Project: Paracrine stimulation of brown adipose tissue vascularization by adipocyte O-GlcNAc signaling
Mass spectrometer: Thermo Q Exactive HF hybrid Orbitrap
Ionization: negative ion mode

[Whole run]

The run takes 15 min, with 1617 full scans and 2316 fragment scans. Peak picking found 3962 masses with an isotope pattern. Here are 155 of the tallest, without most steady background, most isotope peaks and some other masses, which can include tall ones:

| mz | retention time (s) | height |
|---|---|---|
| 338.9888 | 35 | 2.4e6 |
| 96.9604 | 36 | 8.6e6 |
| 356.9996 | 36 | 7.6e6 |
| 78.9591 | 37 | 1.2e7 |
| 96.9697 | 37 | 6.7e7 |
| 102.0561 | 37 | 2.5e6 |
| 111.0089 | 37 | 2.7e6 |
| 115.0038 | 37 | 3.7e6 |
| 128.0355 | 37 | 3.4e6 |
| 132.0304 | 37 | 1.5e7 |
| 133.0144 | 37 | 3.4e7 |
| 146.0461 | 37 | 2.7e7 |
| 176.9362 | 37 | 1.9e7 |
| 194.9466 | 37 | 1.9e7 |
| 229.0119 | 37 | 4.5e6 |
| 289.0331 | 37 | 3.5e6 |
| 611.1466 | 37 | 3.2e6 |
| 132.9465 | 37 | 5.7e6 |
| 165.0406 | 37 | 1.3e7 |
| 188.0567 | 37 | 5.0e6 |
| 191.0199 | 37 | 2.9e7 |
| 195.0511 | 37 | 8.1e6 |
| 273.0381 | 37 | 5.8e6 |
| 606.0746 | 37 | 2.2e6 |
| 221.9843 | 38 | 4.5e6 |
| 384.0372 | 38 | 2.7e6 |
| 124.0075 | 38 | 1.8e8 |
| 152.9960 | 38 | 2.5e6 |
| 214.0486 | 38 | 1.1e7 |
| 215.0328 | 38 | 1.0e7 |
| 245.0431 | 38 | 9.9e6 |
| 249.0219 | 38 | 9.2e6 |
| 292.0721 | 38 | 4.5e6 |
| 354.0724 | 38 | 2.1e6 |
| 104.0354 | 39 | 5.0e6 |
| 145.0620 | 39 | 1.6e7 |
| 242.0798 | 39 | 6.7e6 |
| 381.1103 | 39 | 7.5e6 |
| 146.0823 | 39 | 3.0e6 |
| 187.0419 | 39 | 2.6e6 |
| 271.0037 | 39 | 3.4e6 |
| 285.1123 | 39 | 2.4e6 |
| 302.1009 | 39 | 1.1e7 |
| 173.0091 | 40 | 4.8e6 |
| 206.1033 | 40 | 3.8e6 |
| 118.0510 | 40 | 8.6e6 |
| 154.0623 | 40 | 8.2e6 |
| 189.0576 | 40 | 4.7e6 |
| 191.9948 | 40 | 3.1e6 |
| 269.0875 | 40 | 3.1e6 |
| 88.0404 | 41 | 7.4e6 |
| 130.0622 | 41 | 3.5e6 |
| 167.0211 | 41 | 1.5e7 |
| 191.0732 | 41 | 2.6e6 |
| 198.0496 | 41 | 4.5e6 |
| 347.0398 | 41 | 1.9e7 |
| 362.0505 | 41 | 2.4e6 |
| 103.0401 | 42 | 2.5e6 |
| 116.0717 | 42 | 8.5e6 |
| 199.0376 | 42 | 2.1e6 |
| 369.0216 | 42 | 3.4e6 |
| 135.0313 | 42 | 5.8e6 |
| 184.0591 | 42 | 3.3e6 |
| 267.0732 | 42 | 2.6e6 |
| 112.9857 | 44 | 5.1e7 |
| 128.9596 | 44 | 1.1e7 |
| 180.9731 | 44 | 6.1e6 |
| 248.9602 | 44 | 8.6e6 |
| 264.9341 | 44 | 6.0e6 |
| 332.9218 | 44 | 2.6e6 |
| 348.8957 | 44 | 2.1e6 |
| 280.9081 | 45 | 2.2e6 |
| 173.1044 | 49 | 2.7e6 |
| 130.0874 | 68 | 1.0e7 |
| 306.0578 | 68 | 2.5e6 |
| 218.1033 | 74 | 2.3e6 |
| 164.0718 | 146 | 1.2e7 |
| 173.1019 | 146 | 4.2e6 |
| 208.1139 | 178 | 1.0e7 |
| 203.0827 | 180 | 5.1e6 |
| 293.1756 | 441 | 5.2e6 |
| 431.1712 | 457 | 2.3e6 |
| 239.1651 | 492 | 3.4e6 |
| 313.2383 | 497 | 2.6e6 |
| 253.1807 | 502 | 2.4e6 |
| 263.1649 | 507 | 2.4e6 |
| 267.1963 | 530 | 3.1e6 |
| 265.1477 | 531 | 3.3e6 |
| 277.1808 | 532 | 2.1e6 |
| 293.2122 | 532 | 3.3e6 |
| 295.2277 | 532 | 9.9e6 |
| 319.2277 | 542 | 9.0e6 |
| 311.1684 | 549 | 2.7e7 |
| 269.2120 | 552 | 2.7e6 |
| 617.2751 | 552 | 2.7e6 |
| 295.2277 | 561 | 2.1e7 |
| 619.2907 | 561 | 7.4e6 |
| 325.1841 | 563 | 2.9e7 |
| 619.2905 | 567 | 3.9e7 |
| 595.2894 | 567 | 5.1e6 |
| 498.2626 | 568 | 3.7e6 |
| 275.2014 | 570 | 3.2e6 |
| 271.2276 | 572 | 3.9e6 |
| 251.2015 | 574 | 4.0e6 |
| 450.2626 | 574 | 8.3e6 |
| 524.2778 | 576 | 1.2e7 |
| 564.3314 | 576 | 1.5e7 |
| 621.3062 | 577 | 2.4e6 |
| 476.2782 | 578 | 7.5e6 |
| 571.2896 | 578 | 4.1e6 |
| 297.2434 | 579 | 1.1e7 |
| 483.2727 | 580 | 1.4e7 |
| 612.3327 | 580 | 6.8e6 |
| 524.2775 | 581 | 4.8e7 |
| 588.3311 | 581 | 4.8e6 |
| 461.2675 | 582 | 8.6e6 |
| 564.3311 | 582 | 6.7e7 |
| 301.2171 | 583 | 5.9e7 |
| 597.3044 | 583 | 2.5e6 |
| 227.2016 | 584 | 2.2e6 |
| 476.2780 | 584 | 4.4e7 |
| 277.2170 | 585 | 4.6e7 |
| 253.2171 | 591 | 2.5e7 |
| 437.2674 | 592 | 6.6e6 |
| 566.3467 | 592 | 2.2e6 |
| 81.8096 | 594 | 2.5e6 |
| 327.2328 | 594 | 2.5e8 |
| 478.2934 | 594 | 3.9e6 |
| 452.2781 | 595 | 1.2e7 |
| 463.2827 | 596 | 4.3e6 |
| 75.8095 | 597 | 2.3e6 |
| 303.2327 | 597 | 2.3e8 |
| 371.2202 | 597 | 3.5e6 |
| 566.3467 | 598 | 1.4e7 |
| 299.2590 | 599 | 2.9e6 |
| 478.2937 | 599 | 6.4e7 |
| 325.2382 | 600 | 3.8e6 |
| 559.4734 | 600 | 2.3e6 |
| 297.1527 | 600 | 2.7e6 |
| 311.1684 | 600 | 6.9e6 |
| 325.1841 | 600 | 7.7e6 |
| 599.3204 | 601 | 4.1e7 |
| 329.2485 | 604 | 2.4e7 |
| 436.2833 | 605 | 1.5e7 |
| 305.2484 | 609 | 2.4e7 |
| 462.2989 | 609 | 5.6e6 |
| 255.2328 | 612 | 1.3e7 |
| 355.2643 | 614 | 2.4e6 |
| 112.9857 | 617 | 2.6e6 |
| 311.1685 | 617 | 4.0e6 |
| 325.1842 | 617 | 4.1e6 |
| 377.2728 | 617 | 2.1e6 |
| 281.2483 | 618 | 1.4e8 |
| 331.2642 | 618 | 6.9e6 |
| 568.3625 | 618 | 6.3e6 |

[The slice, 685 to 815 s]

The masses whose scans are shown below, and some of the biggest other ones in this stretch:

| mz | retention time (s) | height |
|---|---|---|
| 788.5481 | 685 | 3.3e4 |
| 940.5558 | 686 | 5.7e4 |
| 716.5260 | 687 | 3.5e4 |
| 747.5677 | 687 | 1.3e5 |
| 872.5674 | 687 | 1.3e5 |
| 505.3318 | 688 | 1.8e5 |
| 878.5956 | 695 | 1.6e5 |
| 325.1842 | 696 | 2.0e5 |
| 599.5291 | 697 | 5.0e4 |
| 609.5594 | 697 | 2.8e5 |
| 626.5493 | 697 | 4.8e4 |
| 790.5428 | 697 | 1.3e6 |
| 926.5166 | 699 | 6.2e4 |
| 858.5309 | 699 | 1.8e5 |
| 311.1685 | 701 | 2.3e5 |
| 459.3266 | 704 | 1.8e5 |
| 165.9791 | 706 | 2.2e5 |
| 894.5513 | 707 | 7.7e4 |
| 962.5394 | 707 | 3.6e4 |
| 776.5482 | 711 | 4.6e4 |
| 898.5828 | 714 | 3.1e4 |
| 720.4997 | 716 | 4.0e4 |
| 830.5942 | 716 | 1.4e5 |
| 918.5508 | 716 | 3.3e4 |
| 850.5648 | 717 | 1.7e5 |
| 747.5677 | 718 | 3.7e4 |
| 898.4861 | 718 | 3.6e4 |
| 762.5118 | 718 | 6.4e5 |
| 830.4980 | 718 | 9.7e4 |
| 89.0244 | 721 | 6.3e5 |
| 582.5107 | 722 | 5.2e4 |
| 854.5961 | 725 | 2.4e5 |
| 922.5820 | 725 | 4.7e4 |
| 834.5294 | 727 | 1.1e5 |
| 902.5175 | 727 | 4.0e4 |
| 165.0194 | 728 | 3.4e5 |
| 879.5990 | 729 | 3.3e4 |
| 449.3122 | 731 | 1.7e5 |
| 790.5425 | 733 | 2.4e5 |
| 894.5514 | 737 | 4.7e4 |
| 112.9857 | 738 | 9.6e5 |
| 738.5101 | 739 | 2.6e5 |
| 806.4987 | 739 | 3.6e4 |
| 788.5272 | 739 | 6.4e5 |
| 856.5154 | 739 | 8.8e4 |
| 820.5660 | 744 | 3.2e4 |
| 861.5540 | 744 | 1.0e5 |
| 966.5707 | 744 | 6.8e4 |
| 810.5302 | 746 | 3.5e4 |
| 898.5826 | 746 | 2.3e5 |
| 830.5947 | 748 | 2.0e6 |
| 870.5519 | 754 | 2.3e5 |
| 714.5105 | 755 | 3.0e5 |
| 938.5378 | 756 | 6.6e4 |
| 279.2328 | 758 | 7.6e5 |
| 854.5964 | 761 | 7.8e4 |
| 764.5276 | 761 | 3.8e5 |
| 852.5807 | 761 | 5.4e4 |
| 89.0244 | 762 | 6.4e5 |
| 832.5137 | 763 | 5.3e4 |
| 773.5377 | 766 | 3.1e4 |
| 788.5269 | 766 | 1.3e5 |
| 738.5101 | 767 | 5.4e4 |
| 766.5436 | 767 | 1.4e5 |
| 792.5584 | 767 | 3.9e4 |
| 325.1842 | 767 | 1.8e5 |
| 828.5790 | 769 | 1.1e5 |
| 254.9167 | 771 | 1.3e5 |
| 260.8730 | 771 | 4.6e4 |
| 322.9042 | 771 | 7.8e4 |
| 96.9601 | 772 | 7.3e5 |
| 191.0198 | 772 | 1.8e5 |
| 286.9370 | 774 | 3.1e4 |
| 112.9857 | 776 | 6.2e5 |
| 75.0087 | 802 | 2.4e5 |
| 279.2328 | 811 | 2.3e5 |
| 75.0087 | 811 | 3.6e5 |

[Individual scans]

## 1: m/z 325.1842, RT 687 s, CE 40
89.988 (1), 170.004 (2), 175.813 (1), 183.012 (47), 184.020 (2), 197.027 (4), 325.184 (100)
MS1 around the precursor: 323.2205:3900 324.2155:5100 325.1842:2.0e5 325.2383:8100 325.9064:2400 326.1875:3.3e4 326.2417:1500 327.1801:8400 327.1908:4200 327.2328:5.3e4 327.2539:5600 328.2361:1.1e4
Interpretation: C18H29O3S-; most likely C18H30O3S as [M-H]-. No structure assigned. (p = 1.00). Class: Benzene and substituted derivatives.
Peak formulas, by exact mass:
  325.184 = C18H29O3S- (precursor)
  197.027 = C9H9O3S-
  183.012 = C8H7O3S-
Structure candidates for C18H30O3S [M-H]-, most likely first:
  4-dodecan-3-ylbenzenesulfonic acid, CCCCCCCCCC(CC)c1ccc(S(=O)(=O)O)cc1: 15%
  4-dodecan-6-ylbenzenesulfonic acid, CCCCCCC(CCCCC)c1ccc(S(=O)(=O)O)cc1: 12%
  4-dodecan-2-ylbenzenesulfonic acid, CCCCCCCCCCC(C)c1ccc(S(=O)(=O)O)cc1: 6%
  Dodecylbenzenesulfonic acid, CCCCCCCCCCCCc1ccc(S(=O)(=O)O)cc1: 5%
  not listed: 62%

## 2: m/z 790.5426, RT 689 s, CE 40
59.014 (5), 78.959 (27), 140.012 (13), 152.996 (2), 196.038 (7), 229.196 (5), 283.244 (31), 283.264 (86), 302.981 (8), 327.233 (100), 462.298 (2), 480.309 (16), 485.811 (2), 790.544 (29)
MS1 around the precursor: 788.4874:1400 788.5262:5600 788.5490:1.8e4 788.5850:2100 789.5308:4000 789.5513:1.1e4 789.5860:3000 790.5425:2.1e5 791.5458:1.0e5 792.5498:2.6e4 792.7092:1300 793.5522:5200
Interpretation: Lipid: PE 18:0_22:6 (C45H78NO8P, [M-H]-).
Peak formulas, by exact mass:
  790.544 = C45H77NO8P- (precursor)
  283.264 = C18H35O2-
  283.244 = C21H31-
  229.196 = C17H25-
  196.038 = C5H11NO5P-
  140.012 = C2H7NO4P-
  78.959 = O3P-
  59.014 = C2H3O2-

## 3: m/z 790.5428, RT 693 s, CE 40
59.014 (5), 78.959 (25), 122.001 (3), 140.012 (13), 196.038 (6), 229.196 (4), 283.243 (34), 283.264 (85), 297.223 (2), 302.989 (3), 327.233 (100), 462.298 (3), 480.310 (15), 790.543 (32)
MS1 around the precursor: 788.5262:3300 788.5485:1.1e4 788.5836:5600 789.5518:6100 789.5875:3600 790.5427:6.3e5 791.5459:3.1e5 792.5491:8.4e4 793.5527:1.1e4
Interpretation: Fragments are those of a phosphatidylethanolamine. Mass fits PE 18:0_22:6, C45H78NO8P, as [M-H]-.
Peak formulas, by exact mass:
  790.543 = C45H77NO8P- (precursor)
  327.233 = C22H31O2-
  283.264 = C18H35O2-
  283.243 = C21H31-
  196.038 = C5H11NO5P-
  140.012 = C2H7NO4P-
  78.959 = O3P-
  59.014 = C2H3O2-

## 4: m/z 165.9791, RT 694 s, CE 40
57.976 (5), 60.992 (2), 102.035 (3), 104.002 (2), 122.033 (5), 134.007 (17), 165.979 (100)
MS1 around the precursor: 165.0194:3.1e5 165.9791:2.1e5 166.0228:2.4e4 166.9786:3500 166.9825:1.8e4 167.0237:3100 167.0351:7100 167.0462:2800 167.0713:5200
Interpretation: [M-H]- of C7H5NS2: 2-Mercaptobenzothiazole, Sc1nc2ccccc2s1. (p = 0.93).
Peak formulas, by exact mass:
  165.979 = C7H4NS2- (precursor)
  134.007 = C7H4NS-
  102.035 = C7H4N-
  57.976 = CNS-
Structure candidates for C7H5NS2 [M-H]-, most likely first:
  2-Mercaptobenzothiazole, Sc1nc2ccccc2s1: 93%
  not listed: 7%

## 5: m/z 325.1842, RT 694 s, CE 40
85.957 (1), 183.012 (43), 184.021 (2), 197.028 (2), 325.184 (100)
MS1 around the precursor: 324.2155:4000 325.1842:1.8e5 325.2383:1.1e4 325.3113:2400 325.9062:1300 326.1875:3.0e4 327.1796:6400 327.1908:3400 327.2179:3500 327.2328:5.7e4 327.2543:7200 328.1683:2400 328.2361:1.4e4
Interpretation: C18H29O3S-; most likely C18H30O3S as [M-H]-. No structure assigned. (p = 1.00).
Peak formulas, by exact mass:
  325.184 = C18H29O3S- (precursor)
  197.028 = C9H9O3S-
  183.012 = C8H7O3S-
Structure candidates for C18H30O3S [M-H]-, most likely first:
  4-dodecan-3-ylbenzenesulfonic acid, CCCCCCCCCC(CC)c1ccc(S(=O)(=O)O)cc1: 15%
  4-dodecan-6-ylbenzenesulfonic acid, CCCCCCC(CCCCC)c1ccc(S(=O)(=O)O)cc1: 12%
  4-dodecan-2-ylbenzenesulfonic acid, CCCCCCCCCCC(C)c1ccc(S(=O)(=O)O)cc1: 6%
  Dodecylbenzenesulfonic acid, CCCCCCCCCCCCc1ccc(S(=O)(=O)O)cc1: 5%
  not listed: 62%

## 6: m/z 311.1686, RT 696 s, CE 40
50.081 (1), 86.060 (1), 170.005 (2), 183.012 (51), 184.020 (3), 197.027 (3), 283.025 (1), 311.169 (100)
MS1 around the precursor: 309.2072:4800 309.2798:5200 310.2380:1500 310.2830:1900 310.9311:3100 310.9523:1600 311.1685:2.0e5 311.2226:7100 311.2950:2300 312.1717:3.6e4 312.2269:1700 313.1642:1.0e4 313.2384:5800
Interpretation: C17H27O3S-; most likely C17H28O3S as [M-H]-. No structure assigned. (p = 0.99). Class: Benzene and substituted derivatives.
Peak formulas, by exact mass:
  311.169 = C17H27O3S- (precursor)
  197.027 = C9H9O3S-
  183.012 = C8H7O3S-
Structure candidates for C17H28O3S [M-H]-, most likely first:
  4-undecan-3-ylbenzenesulfonic acid, CCCCCCCCC(CC)c1ccc(S(=O)(=O)O)cc1: 13%
  4-undecan-6-ylbenzenesulfonic acid, CCCCCC(CCCCC)c1ccc(S(=O)(=O)O)cc1: 11%
  C11-LAS, CCCCCCC(CCCC)c1ccc(S(=O)(=O)O)cc1: 7%
  4-undecan-2-ylbenzenesulfonic acid, CCCCCCCCCC(C)c1ccc(S(=O)(=O)O)cc1: 7%
  not listed: 62%

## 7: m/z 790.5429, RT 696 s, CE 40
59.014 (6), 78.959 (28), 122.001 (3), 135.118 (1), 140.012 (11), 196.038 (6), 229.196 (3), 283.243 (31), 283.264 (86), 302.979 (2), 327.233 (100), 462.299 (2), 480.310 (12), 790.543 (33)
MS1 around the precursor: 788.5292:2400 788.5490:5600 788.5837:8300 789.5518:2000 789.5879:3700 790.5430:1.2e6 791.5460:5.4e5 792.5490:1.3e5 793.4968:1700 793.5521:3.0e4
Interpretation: Level 3: PE 18:0_22:6 | C45H78NO8P | [M-H]-.
Peak formulas, by exact mass:
  790.543 = C45H77NO8P- (precursor)
  327.233 = C22H31O2-
  283.264 = C18H35O2-
  283.243 = C21H31-
  196.038 = C5H11NO5P-
  140.012 = C2H7NO4P-
  78.959 = O3P-
  59.014 = C2H3O2-

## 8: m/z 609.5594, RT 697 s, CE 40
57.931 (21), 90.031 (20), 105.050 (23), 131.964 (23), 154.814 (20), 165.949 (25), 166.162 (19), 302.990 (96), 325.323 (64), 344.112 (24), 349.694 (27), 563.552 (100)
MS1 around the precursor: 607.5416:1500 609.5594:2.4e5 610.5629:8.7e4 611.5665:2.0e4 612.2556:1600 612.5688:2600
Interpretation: Ion formula probably C37H73N2O4-. Some main peaks are unassigned, so the spectrum may be mixed.

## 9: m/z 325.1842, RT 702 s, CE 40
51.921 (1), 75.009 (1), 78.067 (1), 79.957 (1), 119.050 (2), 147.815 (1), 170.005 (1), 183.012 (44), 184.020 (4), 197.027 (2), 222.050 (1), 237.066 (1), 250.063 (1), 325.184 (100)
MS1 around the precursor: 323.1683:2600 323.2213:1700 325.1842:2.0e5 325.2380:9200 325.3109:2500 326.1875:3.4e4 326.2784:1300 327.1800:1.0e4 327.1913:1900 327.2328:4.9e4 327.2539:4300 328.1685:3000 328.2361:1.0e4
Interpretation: Tentatively 4-dodecan-6-ylbenzenesulfonic acid, CCCCCCC(CCCCC)c1ccc(S(=O)(=O)O)cc1 or a related isomer (C18H30O3S, [M-H]-). (p = 0.51).
Peak formulas, by exact mass:
  325.184 = C18H29O3S- (precursor)
  197.027 = C9H9O3S-
  183.012 = C8H7O3S-
  119.050 = C8H7O-

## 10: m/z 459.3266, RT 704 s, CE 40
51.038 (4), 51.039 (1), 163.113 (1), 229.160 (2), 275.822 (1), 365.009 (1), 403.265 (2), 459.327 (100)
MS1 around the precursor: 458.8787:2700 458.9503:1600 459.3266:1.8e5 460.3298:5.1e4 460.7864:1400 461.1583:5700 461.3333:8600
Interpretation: Ion formula probably C32H43O2-.

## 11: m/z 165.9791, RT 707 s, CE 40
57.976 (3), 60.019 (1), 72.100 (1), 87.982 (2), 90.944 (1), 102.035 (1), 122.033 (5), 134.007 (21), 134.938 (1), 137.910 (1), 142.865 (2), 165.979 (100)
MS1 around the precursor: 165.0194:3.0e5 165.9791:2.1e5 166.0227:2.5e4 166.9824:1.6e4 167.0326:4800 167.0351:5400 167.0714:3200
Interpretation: Tentative formulas, best first: C7H4NS2- 0.78. The first would be C7H5NS2 as [M-H]-. Under C7H4NS2-: assigned product ions: 134.007 C7H4NS-, 102.035 C7H4N-, 57.976 CNS-. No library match.

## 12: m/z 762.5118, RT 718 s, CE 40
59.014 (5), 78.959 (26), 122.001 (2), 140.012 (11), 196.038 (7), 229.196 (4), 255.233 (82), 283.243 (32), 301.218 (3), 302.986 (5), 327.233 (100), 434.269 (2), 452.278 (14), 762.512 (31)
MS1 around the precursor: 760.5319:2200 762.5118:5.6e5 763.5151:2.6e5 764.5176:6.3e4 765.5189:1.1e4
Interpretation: Level 3: PE 16:0_22:6 | C43H74NO8P | [M-H]-.
Peak formulas, by exact mass:
  762.512 = C43H73NO8P- (precursor)
  327.233 = C22H31O2-
  283.243 = C21H31-
  255.233 = C16H31O2-
  229.196 = C17H25-
  196.038 = C5H11NO5P-
  140.012 = C2H7NO4P-
  78.959 = O3P-
  59.014 = C2H3O2-

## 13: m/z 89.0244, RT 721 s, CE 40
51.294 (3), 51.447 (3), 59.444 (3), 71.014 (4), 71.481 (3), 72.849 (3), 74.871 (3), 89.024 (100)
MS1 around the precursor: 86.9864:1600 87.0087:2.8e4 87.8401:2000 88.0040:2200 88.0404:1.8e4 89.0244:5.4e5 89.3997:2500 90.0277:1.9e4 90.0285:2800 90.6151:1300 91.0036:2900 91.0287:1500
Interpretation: Ion formula C3H5O3-; adduct and structure open. This scan alone may not settle the call.

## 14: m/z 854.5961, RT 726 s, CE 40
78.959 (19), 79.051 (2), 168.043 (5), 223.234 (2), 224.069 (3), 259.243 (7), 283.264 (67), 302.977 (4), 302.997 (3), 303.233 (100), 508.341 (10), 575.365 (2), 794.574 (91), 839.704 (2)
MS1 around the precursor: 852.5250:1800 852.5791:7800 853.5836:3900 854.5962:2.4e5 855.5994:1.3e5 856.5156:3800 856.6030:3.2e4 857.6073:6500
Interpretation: Level 3: PC 18:0_20:4 | C46H84NO8P | [M+HCOO]-.
Peak formulas, by exact mass:
  794.574 = C45H81NO8P-
  508.341 = C25H51NO7P-
  303.233 = C20H31O2-
  283.264 = C18H35O2-
  259.243 = C19H31-
  168.043 = C4H11NO4P-
  78.959 = O3P-

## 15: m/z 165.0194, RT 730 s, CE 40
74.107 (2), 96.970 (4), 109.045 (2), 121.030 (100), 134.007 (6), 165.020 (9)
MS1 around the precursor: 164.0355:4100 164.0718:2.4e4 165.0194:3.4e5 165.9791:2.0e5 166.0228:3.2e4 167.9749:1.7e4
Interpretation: C8H5O4-; most likely C8H6O4 as [M-H]-. No structure assigned. (p = 0.99).
Peak formulas, by exact mass:
  165.020 = C8H5O4- (precursor)
  121.030 = C7H5O2-
Structure candidates for C8H6O4 [M-H]-, most likely first:
  Terephthalic acid, O=C(O)c1ccc(C(=O)O)cc1: 34%
  not listed: 66%

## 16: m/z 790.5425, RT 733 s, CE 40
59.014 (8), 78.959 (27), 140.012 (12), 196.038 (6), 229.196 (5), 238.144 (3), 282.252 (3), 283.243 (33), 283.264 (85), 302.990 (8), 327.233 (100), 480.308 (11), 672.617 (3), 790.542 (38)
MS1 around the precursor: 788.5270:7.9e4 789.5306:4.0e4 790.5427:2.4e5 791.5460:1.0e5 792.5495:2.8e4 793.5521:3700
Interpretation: PE 18:0_22:6, C45H78NO8P, [M-H]-; phosphatidylethanolamine by its class-specific fragments.
Peak formulas, by exact mass:
  790.542 = C45H77NO8P- (precursor)
  480.308 = C23H47NO7P-
  283.264 = C18H35O2-
  283.243 = C21H31-
  229.196 = C17H25-
  196.038 = C5H11NO5P-
  140.012 = C2H7NO4P-
  78.959 = O3P-
  59.014 = C2H3O2-

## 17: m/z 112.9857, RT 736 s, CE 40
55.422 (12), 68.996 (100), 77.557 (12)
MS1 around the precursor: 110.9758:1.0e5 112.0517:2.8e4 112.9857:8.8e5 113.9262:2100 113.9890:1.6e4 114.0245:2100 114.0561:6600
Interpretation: Ion formula C2F3O2-; adduct and structure open. This scan alone may not settle the call. (p = 0.96).
Peak formulas, by exact mass:
  68.996 = CF3-

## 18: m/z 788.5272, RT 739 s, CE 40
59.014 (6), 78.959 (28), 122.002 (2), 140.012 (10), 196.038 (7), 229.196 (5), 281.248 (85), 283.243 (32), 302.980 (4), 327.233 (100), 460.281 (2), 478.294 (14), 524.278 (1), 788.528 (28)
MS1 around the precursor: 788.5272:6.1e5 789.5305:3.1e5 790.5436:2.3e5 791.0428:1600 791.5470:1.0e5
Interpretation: Level 3: PE 18:1_22:6 | C45H76NO8P | [M-H]-. Double-bond positions are not determined.
Peak formulas, by exact mass:
  788.528 = C45H75NO8P- (precursor)
  283.243 = C21H31-
  281.248 = C18H33O2-
  229.196 = C17H25-
  196.038 = C5H11NO5P-
  140.012 = C2H7NO4P-
  78.959 = O3P-
  59.014 = C2H3O2-

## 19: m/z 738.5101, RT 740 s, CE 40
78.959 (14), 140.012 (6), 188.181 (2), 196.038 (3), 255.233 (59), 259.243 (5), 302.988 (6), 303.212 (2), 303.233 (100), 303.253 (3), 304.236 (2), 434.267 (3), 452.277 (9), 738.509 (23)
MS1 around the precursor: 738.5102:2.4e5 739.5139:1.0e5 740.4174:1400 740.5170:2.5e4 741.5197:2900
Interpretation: phosphatidylethanolamine; PE 16:0_20:4; C41H74NO8P; [M-H]-.
Peak formulas, by exact mass:
  738.509 = C41H73NO8P- (precursor)
  452.277 = C21H43NO7P-
  303.233 = C20H31O2-
  259.243 = C19H31-
  255.233 = C16H31O2-
  140.012 = C2H7NO4P-
  78.959 = O3P-

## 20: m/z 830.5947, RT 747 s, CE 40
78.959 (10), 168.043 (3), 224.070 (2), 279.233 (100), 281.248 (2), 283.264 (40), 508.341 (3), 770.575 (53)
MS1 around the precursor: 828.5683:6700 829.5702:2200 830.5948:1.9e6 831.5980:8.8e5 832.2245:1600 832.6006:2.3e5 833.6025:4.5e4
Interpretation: PC 18:0_18:2, C44H84NO8P, [M+HCOO]-; phosphatidylcholine by its class-specific fragments.
Peak formulas, by exact mass:
  770.575 = C43H81NO8P-
  283.264 = C18H35O2-
  279.233 = C18H31O2-
  78.959 = O3P-

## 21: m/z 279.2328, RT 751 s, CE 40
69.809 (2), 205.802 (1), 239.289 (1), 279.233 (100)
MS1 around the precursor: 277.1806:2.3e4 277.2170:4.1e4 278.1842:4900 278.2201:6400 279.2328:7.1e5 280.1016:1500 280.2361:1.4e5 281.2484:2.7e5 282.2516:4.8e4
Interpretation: Ion formula probably C18H31O2-. This scan alone may not settle the call.

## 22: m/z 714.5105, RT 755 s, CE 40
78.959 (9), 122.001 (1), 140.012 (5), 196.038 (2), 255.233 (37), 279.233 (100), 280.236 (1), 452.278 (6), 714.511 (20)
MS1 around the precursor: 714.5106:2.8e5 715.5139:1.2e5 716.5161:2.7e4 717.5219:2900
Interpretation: Fragments are those of a phosphatidylethanolamine. Mass fits PE 16:0_18:2, C39H74NO8P, as [M-H]-.
Peak formulas, by exact mass:
  714.511 = C39H73NO8P- (precursor)
  452.278 = C21H43NO7P-
  279.233 = C18H31O2-
  255.233 = C16H31O2-
  140.012 = C2H7NO4P-
  78.959 = O3P-

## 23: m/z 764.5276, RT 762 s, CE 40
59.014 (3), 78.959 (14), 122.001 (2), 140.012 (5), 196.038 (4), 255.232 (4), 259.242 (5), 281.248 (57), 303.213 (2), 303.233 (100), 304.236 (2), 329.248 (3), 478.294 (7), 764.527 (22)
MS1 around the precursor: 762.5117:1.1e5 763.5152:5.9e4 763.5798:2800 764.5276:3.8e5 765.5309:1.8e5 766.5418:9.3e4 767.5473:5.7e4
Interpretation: The fragments point to phosphatidylethanolamine: PE 18:1_20:4, C43H76NO8P, [M-H]-.
Peak formulas, by exact mass:
  764.527 = C43H75NO8P- (precursor)
  478.294 = C23H45NO7P-
  303.233 = C20H31O2-
  281.248 = C18H33O2-
  259.242 = C19H31-
  196.038 = C5H11NO5P-
  140.012 = C2H7NO4P-
  78.959 = O3P-

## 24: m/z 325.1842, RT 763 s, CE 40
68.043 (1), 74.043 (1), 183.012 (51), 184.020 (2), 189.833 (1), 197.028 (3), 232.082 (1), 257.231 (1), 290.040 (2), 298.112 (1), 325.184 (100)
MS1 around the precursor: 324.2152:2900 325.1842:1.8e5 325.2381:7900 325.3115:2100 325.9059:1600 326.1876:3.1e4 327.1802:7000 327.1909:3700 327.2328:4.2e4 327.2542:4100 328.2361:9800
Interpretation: Tentatively 4-dodecan-6-ylbenzenesulfonic acid, CCCCCCC(CCCCC)c1ccc(S(=O)(=O)O)cc1 or a related isomer (C18H30O3S, [M-H]-). (p = 0.51).
Peak formulas, by exact mass:
  325.184 = C18H29O3S- (precursor)
  197.028 = C9H9O3S-
  183.012 = C8H7O3S-

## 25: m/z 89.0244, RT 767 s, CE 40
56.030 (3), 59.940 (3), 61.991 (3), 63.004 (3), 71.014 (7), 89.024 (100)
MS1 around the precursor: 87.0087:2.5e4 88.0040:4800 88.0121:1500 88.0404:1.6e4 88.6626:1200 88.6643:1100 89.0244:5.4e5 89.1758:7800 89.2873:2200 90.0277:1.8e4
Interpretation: Ion formula C3H5O3-; adduct and structure open.

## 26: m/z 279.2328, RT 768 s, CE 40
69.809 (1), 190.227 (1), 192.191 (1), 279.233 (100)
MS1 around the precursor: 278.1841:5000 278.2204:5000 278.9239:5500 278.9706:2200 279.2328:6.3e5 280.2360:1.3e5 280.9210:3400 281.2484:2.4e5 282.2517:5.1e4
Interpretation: Ion formula probably C18H31O2-. This scan alone may not settle the call.

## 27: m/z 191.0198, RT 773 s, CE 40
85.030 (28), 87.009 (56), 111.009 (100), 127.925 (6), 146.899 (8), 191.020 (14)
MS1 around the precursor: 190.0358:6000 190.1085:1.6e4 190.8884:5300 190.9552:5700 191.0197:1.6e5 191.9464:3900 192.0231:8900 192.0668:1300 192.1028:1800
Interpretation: Likely Citric acid, O=C(O)CC(O)(CC(=O)O)C(=O)O or a close isomer (C6H8O7, [M-H]-). (p = 0.82).
Peak formulas, by exact mass:
  191.020 = C6H7O7- (precursor)
  111.009 = C5H3O3-
  87.009 = C3H3O3-
  85.030 = C4H5O2-
Structure candidates for C6H8O7 [M-H]-, most likely first:
  Citric acid, O=C(O)CC(O)(CC(=O)O)C(=O)O: 47%
  not listed: 53%

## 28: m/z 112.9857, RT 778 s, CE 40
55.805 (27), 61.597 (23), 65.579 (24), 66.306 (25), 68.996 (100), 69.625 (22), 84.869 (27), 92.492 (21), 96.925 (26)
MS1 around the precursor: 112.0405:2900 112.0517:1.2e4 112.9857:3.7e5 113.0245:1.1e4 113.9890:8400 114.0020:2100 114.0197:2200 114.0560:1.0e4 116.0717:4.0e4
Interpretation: Ion formula C2F3O2-; adduct and structure open. Some main peaks are unassigned, so the spectrum may be mixed.

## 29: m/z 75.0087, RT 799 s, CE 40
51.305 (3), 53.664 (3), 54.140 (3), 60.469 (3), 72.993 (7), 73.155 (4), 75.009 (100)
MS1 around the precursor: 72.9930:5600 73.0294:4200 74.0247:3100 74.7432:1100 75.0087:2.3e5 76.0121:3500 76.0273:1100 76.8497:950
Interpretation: Ion formula C2H3O3-; adduct and structure open. This scan alone may not settle the call.

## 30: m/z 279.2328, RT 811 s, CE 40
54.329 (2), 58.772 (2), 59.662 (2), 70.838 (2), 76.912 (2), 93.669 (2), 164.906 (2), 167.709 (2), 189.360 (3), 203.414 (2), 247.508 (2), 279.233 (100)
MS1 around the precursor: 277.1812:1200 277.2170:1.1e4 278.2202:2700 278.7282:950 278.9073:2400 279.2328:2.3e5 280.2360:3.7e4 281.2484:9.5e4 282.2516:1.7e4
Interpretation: Ion formula probably C18H31O2-. This scan alone may not settle the call.

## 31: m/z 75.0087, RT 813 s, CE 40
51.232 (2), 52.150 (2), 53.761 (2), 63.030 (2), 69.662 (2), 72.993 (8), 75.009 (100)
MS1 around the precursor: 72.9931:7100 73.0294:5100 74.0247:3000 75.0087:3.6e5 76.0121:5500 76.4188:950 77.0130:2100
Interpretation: Ion formula C2H3O3-; adduct and structure open. This scan alone may not settle the call.

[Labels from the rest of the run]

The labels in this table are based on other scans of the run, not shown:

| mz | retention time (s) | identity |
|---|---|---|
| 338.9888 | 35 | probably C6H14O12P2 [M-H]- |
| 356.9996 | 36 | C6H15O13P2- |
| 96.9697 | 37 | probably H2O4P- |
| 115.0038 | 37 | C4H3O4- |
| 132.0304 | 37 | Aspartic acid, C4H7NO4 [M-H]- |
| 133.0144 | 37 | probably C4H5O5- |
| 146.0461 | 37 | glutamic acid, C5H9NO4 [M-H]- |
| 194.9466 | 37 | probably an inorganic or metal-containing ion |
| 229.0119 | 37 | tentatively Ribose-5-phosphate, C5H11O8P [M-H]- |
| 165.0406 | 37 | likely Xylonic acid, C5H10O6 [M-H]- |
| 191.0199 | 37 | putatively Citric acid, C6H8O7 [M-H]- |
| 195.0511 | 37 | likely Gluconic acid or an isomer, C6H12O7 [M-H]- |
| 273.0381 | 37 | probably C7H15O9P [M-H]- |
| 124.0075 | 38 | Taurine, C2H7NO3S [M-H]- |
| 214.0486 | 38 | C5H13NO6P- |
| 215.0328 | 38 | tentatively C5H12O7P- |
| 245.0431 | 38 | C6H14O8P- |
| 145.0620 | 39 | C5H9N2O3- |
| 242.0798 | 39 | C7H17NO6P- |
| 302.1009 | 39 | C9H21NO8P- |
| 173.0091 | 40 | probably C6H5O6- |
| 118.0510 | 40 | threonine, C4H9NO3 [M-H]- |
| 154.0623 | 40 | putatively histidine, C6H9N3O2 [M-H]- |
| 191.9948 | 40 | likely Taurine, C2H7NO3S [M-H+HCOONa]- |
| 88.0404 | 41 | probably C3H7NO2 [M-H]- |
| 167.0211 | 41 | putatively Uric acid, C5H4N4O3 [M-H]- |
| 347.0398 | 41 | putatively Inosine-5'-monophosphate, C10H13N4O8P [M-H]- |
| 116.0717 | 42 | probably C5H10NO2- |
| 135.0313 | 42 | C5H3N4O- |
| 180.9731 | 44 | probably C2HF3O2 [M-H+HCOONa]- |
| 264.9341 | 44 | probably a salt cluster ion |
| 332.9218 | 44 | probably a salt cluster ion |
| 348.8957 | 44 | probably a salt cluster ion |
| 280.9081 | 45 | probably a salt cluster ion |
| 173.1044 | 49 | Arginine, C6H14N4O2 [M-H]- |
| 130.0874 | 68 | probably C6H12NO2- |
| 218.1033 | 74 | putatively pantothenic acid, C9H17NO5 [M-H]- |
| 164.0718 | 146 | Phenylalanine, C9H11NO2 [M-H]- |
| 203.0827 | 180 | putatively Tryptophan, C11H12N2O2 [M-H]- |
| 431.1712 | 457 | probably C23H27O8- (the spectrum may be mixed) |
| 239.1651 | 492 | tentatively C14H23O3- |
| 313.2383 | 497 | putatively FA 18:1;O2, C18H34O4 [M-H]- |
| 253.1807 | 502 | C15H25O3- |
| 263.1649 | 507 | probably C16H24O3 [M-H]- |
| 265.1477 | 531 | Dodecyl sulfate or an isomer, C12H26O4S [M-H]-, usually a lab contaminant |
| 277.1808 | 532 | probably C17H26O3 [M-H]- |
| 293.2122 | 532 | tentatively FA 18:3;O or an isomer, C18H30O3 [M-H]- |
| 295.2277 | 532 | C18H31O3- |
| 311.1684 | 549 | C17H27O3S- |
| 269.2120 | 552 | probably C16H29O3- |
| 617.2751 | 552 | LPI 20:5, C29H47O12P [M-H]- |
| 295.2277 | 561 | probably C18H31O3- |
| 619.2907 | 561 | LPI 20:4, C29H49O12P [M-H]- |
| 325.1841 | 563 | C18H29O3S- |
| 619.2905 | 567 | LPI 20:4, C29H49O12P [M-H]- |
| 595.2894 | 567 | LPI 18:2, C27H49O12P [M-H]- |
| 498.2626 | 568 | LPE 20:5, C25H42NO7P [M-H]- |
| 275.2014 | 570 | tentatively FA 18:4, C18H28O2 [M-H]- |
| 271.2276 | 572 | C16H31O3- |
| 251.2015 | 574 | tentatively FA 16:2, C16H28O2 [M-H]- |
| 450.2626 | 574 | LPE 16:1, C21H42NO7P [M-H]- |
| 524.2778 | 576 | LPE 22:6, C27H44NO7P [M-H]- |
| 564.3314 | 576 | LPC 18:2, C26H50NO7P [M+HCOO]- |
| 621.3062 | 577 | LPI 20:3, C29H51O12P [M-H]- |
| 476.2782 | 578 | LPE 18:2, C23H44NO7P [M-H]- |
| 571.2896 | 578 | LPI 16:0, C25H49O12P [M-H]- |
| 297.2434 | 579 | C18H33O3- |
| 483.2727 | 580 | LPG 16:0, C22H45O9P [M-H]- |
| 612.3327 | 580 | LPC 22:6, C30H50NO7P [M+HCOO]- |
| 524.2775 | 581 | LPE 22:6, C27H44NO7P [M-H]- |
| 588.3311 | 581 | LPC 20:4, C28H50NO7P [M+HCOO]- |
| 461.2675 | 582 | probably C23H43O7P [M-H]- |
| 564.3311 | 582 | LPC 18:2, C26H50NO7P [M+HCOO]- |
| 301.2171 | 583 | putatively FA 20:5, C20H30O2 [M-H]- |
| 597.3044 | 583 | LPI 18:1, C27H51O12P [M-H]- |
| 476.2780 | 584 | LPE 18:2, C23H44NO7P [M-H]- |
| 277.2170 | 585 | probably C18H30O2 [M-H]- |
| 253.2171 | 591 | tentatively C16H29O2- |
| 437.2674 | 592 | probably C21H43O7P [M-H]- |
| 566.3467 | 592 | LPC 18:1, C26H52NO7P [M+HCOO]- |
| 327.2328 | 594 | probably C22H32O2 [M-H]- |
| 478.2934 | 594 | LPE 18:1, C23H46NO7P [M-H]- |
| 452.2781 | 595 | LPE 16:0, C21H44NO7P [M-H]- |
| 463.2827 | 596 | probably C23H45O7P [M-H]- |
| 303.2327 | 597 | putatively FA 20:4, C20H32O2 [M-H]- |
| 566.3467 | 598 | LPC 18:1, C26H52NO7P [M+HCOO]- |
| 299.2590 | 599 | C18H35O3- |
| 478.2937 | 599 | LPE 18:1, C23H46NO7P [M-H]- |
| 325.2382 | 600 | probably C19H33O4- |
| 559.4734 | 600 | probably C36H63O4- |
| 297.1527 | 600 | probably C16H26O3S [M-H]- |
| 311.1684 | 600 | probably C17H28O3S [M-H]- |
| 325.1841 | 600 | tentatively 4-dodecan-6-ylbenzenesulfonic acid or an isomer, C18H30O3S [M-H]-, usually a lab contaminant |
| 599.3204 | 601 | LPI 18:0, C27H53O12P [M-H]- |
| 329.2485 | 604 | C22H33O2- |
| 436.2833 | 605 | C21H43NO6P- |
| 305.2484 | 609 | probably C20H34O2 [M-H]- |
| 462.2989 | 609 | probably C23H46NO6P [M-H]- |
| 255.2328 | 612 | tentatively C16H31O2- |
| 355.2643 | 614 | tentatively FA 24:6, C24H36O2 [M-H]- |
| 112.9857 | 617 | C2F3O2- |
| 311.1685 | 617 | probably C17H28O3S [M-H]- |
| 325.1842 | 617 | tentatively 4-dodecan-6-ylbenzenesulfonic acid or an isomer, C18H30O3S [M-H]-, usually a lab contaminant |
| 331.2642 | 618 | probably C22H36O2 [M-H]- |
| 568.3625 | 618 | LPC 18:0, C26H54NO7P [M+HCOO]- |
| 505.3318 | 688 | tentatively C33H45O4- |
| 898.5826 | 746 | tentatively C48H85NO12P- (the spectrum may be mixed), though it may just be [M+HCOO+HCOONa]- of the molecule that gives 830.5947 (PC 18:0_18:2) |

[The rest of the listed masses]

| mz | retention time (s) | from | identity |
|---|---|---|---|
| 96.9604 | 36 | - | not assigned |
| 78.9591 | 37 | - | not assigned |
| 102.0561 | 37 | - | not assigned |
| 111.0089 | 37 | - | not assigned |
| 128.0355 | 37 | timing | probably [M-H-H2O]- of the molecule that gives 146.0461 (glutamic acid) |
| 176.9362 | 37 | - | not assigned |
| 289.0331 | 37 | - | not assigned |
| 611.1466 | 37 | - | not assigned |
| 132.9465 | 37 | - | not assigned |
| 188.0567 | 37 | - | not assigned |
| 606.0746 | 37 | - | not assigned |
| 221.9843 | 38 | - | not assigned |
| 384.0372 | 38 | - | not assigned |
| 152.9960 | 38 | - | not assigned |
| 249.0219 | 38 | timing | probably [2M-H]- of the molecule that gives 124.0075 (Taurine) |
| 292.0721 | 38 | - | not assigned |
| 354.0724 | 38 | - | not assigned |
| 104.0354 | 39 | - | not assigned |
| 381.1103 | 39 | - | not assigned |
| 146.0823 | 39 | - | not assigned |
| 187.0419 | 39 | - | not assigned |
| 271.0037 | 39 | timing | probably [2M+Na-2H]- of the molecule that gives 124.0075 (Taurine) |
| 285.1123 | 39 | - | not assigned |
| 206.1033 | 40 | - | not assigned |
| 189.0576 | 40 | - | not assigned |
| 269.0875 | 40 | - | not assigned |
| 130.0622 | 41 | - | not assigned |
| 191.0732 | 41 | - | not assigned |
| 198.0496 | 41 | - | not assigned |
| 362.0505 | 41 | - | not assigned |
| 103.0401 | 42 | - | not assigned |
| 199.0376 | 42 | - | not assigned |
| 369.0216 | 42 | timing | probably [M+Na-2H]- of the molecule that gives 347.0398 (putatively Inosine-5'-monophosphate) |
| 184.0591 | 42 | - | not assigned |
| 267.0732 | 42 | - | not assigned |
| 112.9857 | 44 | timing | probably [M-H]- of the molecule that gives 180.9731 (C2HF3O2) |
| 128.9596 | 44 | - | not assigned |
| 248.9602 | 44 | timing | probably [2M+Na-2H]- of the molecule that gives 180.9731 (C2HF3O2) |
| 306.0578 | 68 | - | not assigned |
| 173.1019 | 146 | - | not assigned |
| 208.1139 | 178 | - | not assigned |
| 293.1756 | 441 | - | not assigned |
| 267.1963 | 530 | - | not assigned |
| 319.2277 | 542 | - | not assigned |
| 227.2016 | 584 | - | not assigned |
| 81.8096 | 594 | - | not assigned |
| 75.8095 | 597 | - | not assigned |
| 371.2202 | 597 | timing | probably [M-H+HCOONa]- of the molecule that gives 303.2327 (putatively FA 20:4) |
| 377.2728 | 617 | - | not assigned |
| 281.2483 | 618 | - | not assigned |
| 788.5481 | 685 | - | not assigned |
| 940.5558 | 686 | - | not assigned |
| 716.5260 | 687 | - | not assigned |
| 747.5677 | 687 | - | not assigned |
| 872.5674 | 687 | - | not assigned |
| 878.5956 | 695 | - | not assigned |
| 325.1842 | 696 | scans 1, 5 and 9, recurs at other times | tentatively 4-dodecan-6-ylbenzenesulfonic acid or an isomer, C18H30O3S [M-H]-, usually a lab contaminant (perhaps background, or a peak's tail) |
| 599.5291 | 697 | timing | probably [M+Cl]- of the molecule that gives 609.5594 (tentatively C36H72N2O2) |
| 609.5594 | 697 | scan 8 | tentatively C37H73N2O4- (the spectrum may be mixed), which with 599.5291 and 626.5493 fits [M+HCOO]- of C36H72N2O2 |
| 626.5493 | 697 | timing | probably [M+NO3]- of the molecule that gives 609.5594 (tentatively C36H72N2O2) |
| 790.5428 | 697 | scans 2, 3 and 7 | PE 18:0_22:6, C45H78NO8P [M-H]- |
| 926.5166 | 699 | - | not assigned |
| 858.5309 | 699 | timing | probably [M-H+HCOONa]- of the molecule that gives 790.5428 (PE 18:0_22:6) |
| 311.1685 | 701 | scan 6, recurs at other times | probably C17H28O3S [M-H]- (perhaps background, or a peak's tail) |
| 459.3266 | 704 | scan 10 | tentatively C32H43O2- |
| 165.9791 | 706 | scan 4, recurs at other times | 2-Mercaptobenzothiazole, C7H5NS2 [M-H]-, usually a lab contaminant (perhaps background, or a peak's tail) |
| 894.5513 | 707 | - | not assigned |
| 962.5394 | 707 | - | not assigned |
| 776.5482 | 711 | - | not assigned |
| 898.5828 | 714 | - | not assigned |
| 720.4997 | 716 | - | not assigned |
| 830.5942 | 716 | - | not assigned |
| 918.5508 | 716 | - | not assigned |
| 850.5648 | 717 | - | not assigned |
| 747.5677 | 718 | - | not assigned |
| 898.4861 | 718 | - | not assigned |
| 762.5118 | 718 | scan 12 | PE 16:0_22:6, C43H74NO8P [M-H]- |
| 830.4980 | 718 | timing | probably [M-H+HCOONa]- of the molecule that gives 762.5118 (PE 16:0_22:6) |
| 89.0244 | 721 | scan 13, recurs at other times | probably C3H5O3- (perhaps background, or a peak's tail) |
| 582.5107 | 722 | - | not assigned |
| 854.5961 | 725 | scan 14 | PC 18:0_20:4, C46H84NO8P [M+HCOO]- |
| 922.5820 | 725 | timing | probably [M+HCOO+HCOONa]- of the molecule that gives 854.5961 (PC 18:0_20:4) |
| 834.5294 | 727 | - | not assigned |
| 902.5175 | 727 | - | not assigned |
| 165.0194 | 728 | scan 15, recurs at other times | probably C8H6O4 [M-H]- (perhaps background, or a peak's tail) |
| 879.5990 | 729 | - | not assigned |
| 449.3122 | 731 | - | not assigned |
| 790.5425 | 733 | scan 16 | PE 18:0_22:6, C45H78NO8P [M-H]- |
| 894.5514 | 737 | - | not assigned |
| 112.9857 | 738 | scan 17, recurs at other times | probably C2F3O2- (perhaps background, or a peak's tail) |
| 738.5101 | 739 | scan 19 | PE 16:0_20:4, C41H74NO8P [M-H]- |
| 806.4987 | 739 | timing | probably [M-H+HCOONa]- of the molecule that gives 738.5101 (PE 16:0_20:4) |
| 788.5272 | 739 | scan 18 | PE 18:1_22:6, C45H76NO8P [M-H]- |
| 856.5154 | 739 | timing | probably [M-H+HCOONa]- of the molecule that gives 788.5272 (PE 18:1_22:6) |
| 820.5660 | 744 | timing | probably [M+Cl]- of the molecule that gives 830.5947 (PC 18:0_18:2) |
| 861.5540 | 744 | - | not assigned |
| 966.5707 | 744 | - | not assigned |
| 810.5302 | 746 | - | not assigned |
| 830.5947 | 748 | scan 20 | PC 18:0_18:2, C44H84NO8P [M+HCOO]- |
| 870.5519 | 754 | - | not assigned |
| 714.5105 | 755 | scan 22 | PE 16:0_18:2, C39H74NO8P [M-H]- |
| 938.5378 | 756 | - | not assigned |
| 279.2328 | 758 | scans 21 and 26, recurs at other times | tentatively C18H31O2- (perhaps background, or a peak's tail) |
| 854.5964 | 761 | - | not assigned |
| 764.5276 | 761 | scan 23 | PE 18:1_20:4, C43H76NO8P [M-H]- |
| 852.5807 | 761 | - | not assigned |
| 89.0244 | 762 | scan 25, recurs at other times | probably C3H5O3- (perhaps background, or a peak's tail) |
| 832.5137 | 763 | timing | probably [M-H+HCOONa]- of the molecule that gives 764.5276 (PE 18:1_20:4) |
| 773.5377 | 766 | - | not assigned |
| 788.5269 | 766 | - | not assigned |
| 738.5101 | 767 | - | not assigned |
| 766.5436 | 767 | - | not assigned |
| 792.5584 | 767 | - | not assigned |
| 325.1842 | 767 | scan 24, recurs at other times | tentatively 4-dodecan-6-ylbenzenesulfonic acid or an isomer, C18H30O3S [M-H]-, usually a lab contaminant (perhaps background, or a peak's tail) |
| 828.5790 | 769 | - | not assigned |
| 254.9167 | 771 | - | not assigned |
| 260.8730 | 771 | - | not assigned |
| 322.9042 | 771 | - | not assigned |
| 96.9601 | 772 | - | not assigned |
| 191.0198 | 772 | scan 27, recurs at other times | likely Citric acid or an isomer, C6H8O7 [M-H]- (perhaps background, or a peak's tail) |
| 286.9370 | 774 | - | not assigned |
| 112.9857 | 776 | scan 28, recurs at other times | probably C2F3O2- (the spectrum may be mixed) (perhaps background, or a peak's tail) |
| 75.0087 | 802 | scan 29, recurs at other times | probably C2H3O3- (perhaps background, or a peak's tail) |
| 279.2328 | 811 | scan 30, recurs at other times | tentatively C18H31O2- (perhaps background, or a peak's tail) |
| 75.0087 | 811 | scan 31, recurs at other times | probably C2H3O3- (perhaps background, or a peak's tail) |

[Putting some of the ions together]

- At 37 s, 2 masses probably come from one molecule, glutamic acid (C5H9NO4): 146.0461 [M-H]- and 128.0355 [M-H-H2O]-.
- At 38 s, 3 masses probably come from one molecule, Taurine (C2H7NO3S): 124.0075 [M-H]-, 249.0219 [2M-H]- and 271.0037 [2M+Na-2H]-.
- At 41 s, 2 masses probably come from one molecule, putatively Inosine-5'-monophosphate (C10H13N4O8P): 347.0398 [M-H]- and 369.0216 [M+Na-2H]-.
- At 44 s, 3 masses probably come from one molecule, C2HF3O2: 180.9731 [M-H+HCOONa]-, 112.9857 [M-H]- and 248.9602 [2M+Na-2H]-.
- At 597 s, 2 masses probably come from one molecule, putatively FA 20:4 (C20H32O2): 303.2327 [M-H]- and 371.2202 [M-H+HCOONa]-.
- At 697 s, 2 masses probably come from one molecule, PE 18:0_22:6 (C45H78NO8P): 790.5428 [M-H]- and 858.5309 [M-H+HCOONa]-.
- At 697 s, 3 masses probably come from one molecule, C36H72N2O2: 609.5594 [M+HCOO]-, 599.5291 [M+Cl]- and 626.5493 [M+NO3]-.
- At 718 s, 2 masses probably come from one molecule, PE 16:0_22:6 (C43H74NO8P): 762.5118 [M-H]- and 830.4980 [M-H+HCOONa]-.
- At 725 s, 2 masses probably come from one molecule, PC 18:0_20:4 (C46H84NO8P): 854.5961 [M+HCOO]- and 922.5820 [M+HCOO+HCOONa]-.
- At 739 s, 2 masses probably come from one molecule, PE 16:0_20:4 (C41H74NO8P): 738.5101 [M-H]- and 806.4987 [M-H+HCOONa]-.
- At 739 s, 2 masses probably come from one molecule, PE 18:1_22:6 (C45H76NO8P): 788.5272 [M-H]- and 856.5154 [M-H+HCOONa]-.
- At 748 s, 2 masses probably come from one molecule, PC 18:0_18:2 (C44H84NO8P): 830.5947 [M+HCOO]- and 820.5660 [M+Cl]-.
- At 761 s, 2 masses probably come from one molecule, PE 18:1_20:4 (C43H76NO8P): 764.5276 [M-H]- and 832.5137 [M-H+HCOONa]-.